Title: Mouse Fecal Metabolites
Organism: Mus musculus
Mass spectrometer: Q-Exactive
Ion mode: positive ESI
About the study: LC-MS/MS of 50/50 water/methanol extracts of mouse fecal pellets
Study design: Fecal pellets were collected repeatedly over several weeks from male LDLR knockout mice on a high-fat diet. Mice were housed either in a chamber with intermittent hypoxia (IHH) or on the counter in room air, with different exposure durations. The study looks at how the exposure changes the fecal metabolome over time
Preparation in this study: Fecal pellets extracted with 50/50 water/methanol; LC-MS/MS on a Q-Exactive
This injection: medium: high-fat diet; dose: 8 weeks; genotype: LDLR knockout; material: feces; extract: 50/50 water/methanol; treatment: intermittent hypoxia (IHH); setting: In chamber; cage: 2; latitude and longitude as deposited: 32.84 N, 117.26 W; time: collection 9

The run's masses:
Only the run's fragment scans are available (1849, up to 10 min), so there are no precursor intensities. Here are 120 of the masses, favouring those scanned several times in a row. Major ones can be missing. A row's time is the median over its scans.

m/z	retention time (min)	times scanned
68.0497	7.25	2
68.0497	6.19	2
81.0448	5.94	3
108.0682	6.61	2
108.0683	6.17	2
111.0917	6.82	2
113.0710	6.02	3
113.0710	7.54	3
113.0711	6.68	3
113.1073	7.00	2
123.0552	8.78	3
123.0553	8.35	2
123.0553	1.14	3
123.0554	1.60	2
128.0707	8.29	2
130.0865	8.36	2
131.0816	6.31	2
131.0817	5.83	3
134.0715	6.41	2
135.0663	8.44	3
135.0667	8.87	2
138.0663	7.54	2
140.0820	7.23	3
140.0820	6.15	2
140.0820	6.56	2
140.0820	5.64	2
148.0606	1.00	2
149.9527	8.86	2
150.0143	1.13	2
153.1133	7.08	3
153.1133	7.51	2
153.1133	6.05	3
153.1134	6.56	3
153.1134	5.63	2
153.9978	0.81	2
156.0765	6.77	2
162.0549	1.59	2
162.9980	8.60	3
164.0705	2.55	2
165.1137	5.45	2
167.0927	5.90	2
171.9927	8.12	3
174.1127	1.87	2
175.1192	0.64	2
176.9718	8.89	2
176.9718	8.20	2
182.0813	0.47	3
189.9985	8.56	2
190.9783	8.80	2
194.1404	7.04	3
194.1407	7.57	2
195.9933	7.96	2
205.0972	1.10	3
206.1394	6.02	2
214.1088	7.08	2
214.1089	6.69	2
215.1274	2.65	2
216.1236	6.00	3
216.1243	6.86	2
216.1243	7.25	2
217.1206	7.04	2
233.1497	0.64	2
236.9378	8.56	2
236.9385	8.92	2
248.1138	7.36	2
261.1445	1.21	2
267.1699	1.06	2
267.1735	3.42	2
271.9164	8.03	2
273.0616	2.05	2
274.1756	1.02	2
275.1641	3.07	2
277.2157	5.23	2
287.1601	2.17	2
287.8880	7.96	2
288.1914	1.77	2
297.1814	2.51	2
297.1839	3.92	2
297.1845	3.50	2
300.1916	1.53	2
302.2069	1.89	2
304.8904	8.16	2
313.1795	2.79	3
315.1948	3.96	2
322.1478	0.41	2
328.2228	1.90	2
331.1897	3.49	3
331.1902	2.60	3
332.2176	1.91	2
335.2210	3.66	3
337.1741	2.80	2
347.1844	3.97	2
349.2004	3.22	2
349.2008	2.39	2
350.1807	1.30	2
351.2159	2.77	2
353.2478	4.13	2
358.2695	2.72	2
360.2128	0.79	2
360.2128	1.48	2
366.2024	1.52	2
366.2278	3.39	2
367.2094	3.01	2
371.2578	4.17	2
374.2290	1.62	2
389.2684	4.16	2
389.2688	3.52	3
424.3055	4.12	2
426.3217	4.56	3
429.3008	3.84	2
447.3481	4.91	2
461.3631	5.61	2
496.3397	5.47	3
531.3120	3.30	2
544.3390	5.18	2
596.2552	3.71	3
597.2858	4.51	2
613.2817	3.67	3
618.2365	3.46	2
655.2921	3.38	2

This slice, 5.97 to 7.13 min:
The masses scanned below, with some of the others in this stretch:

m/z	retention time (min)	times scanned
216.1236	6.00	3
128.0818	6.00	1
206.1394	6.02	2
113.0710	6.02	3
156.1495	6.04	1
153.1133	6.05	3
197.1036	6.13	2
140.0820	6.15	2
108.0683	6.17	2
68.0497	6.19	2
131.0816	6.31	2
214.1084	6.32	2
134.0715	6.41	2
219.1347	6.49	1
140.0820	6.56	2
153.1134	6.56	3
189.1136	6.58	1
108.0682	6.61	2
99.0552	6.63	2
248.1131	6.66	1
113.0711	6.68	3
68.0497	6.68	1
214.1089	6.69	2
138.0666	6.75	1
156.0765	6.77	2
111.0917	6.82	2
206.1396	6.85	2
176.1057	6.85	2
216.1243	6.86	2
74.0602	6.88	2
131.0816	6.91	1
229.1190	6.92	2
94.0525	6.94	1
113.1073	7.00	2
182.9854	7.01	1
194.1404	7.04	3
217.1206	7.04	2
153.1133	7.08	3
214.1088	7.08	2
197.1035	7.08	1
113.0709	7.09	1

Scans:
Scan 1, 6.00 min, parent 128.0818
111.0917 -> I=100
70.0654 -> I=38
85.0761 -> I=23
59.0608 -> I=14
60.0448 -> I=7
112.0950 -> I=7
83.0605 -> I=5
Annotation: Tentative composition C5H10N3O+. Much of the strong signal is not assigned to this ion.

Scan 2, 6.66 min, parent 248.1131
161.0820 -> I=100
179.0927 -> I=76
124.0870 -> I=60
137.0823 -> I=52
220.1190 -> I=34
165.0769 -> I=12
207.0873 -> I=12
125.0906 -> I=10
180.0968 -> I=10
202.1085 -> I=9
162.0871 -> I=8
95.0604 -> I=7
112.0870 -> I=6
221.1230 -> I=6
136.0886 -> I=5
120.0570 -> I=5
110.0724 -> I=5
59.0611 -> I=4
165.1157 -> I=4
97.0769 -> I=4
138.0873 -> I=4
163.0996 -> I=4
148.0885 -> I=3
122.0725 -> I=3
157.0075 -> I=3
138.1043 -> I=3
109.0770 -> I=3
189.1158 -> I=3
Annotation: Tentative composition C11H14N5O2+.
Fragment ions:
59.0611 C2H7N2+ (loss of C9H7N3O2)
95.0604 C5H7N2+ (loss of C6H7N3O2)
112.0870 C5H10N3+ (loss of C6H4N2O2)
124.0870 C6H10N3+ (loss of C5H4N2O2)
137.0823 C6H9N4+ (loss of C5H5NO2)
161.0820 C8H9N4+ (loss of C3H5NO2)
165.0769 C7H9N4O+ (loss of C4H5NO)
179.0927 C8H11N4O+ (loss of C3H3NO)
202.1085 C10H12N5+ (loss of CH2O2)
207.0873 C9H11N4O2+ (loss of C2H3N)
220.1190 C10H14N5O+ (loss of CO)

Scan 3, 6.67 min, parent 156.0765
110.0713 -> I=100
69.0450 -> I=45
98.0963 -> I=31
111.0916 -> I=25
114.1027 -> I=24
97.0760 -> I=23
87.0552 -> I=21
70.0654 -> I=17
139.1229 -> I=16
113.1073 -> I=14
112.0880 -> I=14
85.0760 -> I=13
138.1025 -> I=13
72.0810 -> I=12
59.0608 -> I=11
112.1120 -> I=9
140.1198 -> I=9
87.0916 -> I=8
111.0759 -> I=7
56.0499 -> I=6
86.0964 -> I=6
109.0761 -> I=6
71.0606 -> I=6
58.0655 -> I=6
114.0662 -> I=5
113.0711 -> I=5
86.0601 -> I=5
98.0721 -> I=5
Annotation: Tentatively histidine, NC(Cc1c[nH]cn1)C(=O)O (C6H9N3O2, [M+H]+).
Fragment ions:
56.0499 C3H6N+ (loss of C3H4N2O2)
58.0655 C3H8N+ (loss of C3H2N2O2)
59.0608 C2H7N2+ (loss of C4H3NO2)
69.0450 C3H5N2+ (loss of C3H5NO2)
70.0654 C4H8N+ (loss of C2H2N2O2)
71.0606 C3H7N2+ (loss of C3H3NO2)
72.0810 C4H10N+ (loss of C2N2O2)
85.0760 C4H9N2+ (loss of C2HNO2)
86.0601 C4H8NO+ (loss of C2H2N2O)
87.0552 C3H7N2O+ (loss of C3H3NO)
97.0760 C5H9N2+ (loss of CHNO2)
98.0721 C4H8N3+ (loss of C2H2O2)
110.0713 C5H8N3+ (loss of CH2O2)
113.0711 C5H9N2O+ (loss of HNCO)
114.0662 C4H8N3O+ (loss of C2H2O)
Structure candidates for C6H9N3O2 [M+H]+, most likely first:
histidine, NC(Cc1c[nH]cn1)C(=O)O: 63%
other: 37%

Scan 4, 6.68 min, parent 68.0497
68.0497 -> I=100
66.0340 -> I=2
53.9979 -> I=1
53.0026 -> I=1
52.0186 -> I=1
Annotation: Ion C4H6N+, likely [M+H]+ of C4H5N; structure open.

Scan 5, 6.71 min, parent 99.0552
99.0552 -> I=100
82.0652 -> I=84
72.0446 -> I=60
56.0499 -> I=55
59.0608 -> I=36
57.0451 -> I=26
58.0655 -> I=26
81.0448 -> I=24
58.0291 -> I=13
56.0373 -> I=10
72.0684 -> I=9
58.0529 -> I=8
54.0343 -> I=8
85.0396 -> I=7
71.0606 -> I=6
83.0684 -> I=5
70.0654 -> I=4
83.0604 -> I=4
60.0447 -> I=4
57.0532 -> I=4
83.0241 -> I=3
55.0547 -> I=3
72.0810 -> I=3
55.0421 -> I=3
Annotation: Ion C4H7N2O+, likely [M+H]+ of C4H6N2O; structure open.
Fragment ions:
54.0343 C3H4N+ (loss of CH3NO)
56.0499 C3H6N+ (loss of HNCO)
57.0451 C2H5N2+ (loss of C2H2O)
58.0291 C2H4NO+ (loss of C2H3N)
60.0447 C2H6NO+ (loss of C2HN)
71.0606 C3H7N2+ (loss of CO)
72.0446 C3H6NO+ (loss of HCN)
81.0448 C4H5N2+ (loss of H2O)
85.0396 C3H5N2O+ (loss of CH2)
99.0552 C4H7N2O+ precursor

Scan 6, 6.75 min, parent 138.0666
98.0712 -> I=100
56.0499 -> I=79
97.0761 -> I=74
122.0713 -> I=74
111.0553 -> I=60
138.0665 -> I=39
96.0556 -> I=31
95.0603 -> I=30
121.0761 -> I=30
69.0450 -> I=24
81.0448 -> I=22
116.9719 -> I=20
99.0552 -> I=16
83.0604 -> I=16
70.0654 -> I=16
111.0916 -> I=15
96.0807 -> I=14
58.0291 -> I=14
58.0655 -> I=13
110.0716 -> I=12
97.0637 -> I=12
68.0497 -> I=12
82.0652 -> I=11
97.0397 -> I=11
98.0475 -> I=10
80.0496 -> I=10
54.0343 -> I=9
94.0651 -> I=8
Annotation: Tentative composition C6H8N3O+.
Fragment ions:
54.0343 C3H4N+ (loss of C3H4N2O)
56.0499 C3H6N+ (loss of C3H2N2O)
58.0291 C2H4NO+ (loss of C4H4N2)
68.0497 C4H6N+ (loss of C2H2N2O)
69.0450 C3H5N2+ (loss of C3H3NO)
70.0654 C4H8N+ (loss of C2N2O)
80.0496 C5H6N+ (loss of CH2N2O)
81.0448 C4H5N2+ (loss of C2H3NO)
82.0652 C5H8N+ (loss of CN2O)
83.0604 C4H7N2+ (loss of C2HNO)
95.0603 C5H7N2+ (loss of HNCO)
96.0556 C4H6N3+ (loss of C2H2O)
97.0397 C4H5N2O+ (loss of C2H3N)
99.0552 C4H7N2O+ (loss of C2HN)
110.0716 C5H8N3+ (loss of CO)
111.0553 C5H7N2O+ (loss of HCN)
138.0665 C6H8N3O+ precursor

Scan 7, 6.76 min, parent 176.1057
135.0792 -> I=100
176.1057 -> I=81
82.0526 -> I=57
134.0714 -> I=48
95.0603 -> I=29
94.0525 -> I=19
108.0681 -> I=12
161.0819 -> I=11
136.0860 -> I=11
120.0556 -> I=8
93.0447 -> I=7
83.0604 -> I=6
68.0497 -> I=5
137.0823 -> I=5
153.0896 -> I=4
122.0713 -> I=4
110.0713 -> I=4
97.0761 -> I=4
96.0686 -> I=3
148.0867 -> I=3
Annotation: Tentative composition C11H14NO+. The call may need more than this one scan.

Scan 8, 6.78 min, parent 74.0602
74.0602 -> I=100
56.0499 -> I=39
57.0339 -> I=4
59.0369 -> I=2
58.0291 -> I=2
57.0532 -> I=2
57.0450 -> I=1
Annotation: Ion C3H8NO+, likely [M+H]+ of C3H7NO; structure open.
Fragment ions:
56.0499 C3H6N+ (loss of H2O)
57.0339 C3H5O+ (loss of NH3)
58.0291 C2H4NO+ (loss of CH4)
74.0602 C3H8NO+ precursor
Structure candidates for C3H7NO [M+H]+, most likely first:
Aminoacetone, CC(=O)CN: 42%
Acetone oxime, CC(C)=NO: 6%
N-Methylacetamide, CNC(C)=O: 3%
3-Aminopropanal, NCCC=O: 3%
other: 46%

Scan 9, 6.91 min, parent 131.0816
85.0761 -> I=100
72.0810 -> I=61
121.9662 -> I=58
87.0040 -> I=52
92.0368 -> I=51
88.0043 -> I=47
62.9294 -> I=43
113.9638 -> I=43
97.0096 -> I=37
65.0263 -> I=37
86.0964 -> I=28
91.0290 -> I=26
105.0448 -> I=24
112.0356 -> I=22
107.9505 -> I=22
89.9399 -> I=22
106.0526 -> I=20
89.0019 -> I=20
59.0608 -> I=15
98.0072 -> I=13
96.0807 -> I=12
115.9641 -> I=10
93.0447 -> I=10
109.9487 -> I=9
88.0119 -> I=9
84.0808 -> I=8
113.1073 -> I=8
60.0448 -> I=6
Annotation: Ion C5H11N2O2+, likely [M+H]+ of C5H10N2O2; structure open. Much of the strong signal is not assigned to this ion.

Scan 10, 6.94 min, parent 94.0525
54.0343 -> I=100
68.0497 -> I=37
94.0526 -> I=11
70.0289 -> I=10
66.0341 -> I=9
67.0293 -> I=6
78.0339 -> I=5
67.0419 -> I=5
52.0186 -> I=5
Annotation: Small ions: 78.0339 C5H4N+, 67.0293 C3H3N2+, 66.0341 C4H4N+, 54.0343 C3H4N+.

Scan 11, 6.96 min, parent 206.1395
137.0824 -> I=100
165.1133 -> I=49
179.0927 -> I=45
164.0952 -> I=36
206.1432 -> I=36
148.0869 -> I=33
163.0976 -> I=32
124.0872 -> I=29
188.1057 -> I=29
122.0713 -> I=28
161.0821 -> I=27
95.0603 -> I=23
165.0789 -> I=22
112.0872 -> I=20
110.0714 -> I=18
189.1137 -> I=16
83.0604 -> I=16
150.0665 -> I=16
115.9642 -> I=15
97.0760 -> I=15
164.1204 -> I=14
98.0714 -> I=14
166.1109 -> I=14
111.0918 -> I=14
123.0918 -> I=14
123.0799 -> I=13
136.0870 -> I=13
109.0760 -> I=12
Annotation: Tentative composition C10H16N5+.
Fragment ions:
83.0604 C4H7N2+ (loss of C6H9N3)
95.0603 C5H7N2+ (loss of C5H9N3)
97.0760 C5H9N2+ (loss of C5H7N3)
98.0714 C4H8N3+ (loss of C6H8N2)
109.0760 C6H9N2+ (loss of C4H7N3)
110.0714 C5H8N3+ (loss of C5H8N2)
111.0918 C6H11N2+ (loss of C4H5N3)
112.0872 C5H10N3+ (loss of C5H6N2)
122.0713 C6H8N3+ (loss of C4H8N2)
123.0799 C6H9N3+•
123.0918 C7H11N2+ (loss of C3H5N3)
124.0872 C6H10N3+ (loss of C4H6N2)
136.0870 C7H10N3+ (loss of C3H6N2)
137.0824 C6H9N4+ (loss of C4H7N)
148.0869 C8H10N3+ (loss of C2H6N2)
161.0821 C8H9N4+ (loss of C2H7N)
163.0976 C8H11N4+ (loss of C2H5N)
165.1133 C8H13N4+ (loss of C2H3N)
188.1057 C10H12N4+•
189.1137 C10H13N4+ (loss of NH3)

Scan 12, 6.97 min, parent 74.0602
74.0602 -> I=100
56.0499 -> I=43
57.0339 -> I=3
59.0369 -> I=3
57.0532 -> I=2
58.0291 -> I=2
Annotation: Ion C3H8NO+, likely [M+H]+ of C3H7NO; structure open.
Fragment ions:
56.0499 C3H6N+ (loss of H2O)
57.0339 C3H5O+ (loss of NH3)
74.0602 C3H8NO+ precursor
Structure candidates for C3H7NO [M+H]+, most likely first:
Aminoacetone, CC(=O)CN: 42%
Acetone oxime, CC(C)=NO: 6%
N-Methylacetamide, CNC(C)=O: 3%
3-Aminopropanal, NCCC=O: 3%
other: 46%

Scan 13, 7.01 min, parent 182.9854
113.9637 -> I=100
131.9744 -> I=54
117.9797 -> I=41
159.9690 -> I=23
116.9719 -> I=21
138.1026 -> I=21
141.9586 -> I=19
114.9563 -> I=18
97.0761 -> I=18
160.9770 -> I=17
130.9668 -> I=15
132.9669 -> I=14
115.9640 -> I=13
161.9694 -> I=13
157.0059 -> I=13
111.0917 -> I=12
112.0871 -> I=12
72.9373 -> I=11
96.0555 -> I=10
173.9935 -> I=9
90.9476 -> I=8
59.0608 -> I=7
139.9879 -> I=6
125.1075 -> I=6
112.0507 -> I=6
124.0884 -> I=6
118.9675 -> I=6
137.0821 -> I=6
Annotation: Reads as inorganic or metal-containing ion.

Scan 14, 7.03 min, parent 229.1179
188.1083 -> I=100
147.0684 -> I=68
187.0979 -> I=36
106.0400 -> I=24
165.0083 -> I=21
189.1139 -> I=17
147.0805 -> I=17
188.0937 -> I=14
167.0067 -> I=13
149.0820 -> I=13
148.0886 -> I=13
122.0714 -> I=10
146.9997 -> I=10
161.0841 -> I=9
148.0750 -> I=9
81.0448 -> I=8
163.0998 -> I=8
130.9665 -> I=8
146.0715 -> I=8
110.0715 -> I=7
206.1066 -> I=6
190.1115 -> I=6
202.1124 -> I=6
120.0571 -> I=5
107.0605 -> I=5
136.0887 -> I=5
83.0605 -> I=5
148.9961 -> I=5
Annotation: Tentative composition C11H13N6+. The call may need more than this one scan. Much of the strong signal is not assigned to this ion.

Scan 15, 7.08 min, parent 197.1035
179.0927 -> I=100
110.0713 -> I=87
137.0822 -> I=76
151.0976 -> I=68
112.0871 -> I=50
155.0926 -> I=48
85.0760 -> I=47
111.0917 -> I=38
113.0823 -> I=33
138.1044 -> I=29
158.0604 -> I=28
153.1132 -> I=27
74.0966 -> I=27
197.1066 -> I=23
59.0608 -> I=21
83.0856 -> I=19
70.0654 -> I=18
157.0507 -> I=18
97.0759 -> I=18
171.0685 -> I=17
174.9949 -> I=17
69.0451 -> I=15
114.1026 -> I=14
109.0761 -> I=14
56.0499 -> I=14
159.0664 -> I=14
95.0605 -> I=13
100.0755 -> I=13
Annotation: Ion C8H13N4O2+, likely [M+H]+ of C8H12N4O2; structure open.
Fragment ions:
56.0499 C3H6N+ (loss of C5H7N3O2)
59.0608 C2H7N2+ (loss of C6H6N2O2)
69.0451 C3H5N2+ (loss of C5H8N2O2)
70.0654 C4H8N+ (loss of C4H5N3O2)
83.0856 C6H11+ (loss of C2H2N4O2)
85.0760 C4H9N2+ (loss of C4H4N2O2)
95.0605 C5H7N2+ (loss of C3H6N2O2)
97.0759 C5H9N2+ (loss of C3H4N2O2)
100.0755 C5H10NO+ (loss of C3H3N3O)
109.0761 C6H9N2+ (loss of C2H4N2O2)
110.0713 C5H8N3+ (loss of C3H5NO2)
111.0917 C6H11N2+ (loss of C2H2N2O2)
112.0871 C5H10N3+ (loss of C3H3NO2)
113.0823 C4H9N4+ (loss of C4H4O2)
114.1026 C5H12N3+ (loss of C3HNO2)
137.0822 C6H9N4+ (loss of C2H4O2)
151.0976 C7H11N4+ (loss of CH2O2)
153.1132 C7H13N4+ (loss of CO2)
155.0926 C6H11N4O+ (loss of C2H2O)
179.0927 C8H11N4O+ (loss of H2O)
Structure candidates for C8H12N4O2 [M+H]+, most likely first:
2-acetamido-3-(1H-imidazol-5-yl)propanamide, CC(=O)NC(Cc1cnc[nH]1)C(N)=O: 9%
N-acetyl-2-amino-3-(1H-imidazol-5-yl)propanamide, CC(=O)NC(=O)C(N)Cc1cnc[nH]1: 6%
CC(=N)NC(Cc1cnc[nH]1)C(=O)O (in silico): 3%
other: 82%

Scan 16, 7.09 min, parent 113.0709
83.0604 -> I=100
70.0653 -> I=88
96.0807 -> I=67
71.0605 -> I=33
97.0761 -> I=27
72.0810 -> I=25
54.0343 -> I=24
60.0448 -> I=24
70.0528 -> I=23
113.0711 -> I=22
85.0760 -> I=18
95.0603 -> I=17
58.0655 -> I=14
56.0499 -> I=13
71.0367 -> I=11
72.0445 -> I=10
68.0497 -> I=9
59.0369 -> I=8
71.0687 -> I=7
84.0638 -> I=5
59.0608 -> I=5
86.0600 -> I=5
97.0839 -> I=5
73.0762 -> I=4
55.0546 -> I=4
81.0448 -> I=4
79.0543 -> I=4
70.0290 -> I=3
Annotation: Ion C5H9N2O+, likely [M+H]+ of C5H8N2O; structure open.
Fragment ions:
54.0343 C3H4N+ (loss of C2H5NO)
56.0499 C3H6N+ (loss of C2H3NO)
58.0655 C3H8N+ (loss of C2HNO)
59.0608 C2H7N2+ (loss of C3H2O)
60.0448 C2H6NO+ (loss of C3H3N)
68.0497 C4H6N+ (loss of CH3NO)
70.0653 C4H8N+ (loss of HNCO)
71.0605 C3H7N2+ (loss of C2H2O)
72.0445 C3H6NO+ (loss of C2H3N)
83.0604 C4H7N2+ (loss of CH2O)
85.0760 C4H9N2+ (loss of CO)
86.0600 C4H8NO+ (loss of HCN)
95.0603 C5H7N2+ (loss of H2O)
113.0711 C5H9N2O+ precursor

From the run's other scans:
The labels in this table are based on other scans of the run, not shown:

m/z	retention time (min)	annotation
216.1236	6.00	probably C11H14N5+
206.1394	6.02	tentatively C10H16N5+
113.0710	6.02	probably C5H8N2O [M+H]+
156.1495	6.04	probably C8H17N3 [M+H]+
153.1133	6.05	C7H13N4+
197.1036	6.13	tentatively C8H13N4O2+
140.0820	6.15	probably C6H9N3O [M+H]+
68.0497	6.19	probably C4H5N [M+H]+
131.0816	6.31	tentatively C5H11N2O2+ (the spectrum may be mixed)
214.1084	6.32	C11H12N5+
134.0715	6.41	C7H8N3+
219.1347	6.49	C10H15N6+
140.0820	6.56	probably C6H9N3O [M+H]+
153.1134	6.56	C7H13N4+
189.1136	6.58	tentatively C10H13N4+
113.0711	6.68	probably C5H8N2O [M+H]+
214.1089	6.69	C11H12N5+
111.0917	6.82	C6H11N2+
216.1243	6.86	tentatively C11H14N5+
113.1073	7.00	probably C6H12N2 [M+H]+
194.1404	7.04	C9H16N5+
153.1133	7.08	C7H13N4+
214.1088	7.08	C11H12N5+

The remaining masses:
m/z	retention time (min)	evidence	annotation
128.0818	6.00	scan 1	tentatively C5H10N3O+ (the spectrum may be mixed)
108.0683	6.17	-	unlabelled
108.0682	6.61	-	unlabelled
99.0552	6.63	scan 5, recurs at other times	probably C4H6N2O [M+H]+ (perhaps background, or a peak's tail)
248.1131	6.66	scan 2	tentatively C11H14N5O2+
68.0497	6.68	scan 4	probably C4H5N [M+H]+
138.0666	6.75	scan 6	tentatively C6H8N3O+
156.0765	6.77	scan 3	tentatively histidine, C6H9N3O2 [M+H]+
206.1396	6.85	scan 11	tentatively C10H16N5+
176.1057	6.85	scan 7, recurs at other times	tentatively C11H14NO+ (perhaps background, or a peak's tail)
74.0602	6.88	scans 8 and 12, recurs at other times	probably C3H7NO [M+H]+ (perhaps background, or a peak's tail)
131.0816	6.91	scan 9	probably C5H10N2O2 [M+H]+ (the spectrum may be mixed)
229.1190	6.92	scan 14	tentatively C11H13N6+ (the spectrum may be mixed)
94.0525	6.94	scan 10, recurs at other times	unlabelled (perhaps background, or a peak's tail)
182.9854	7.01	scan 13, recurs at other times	probably an inorganic or metal-containing ion (perhaps background, or a peak's tail)
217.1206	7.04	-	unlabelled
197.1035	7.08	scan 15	probably C8H12N4O2 [M+H]+
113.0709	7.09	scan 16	probably C5H8N2O [M+H]+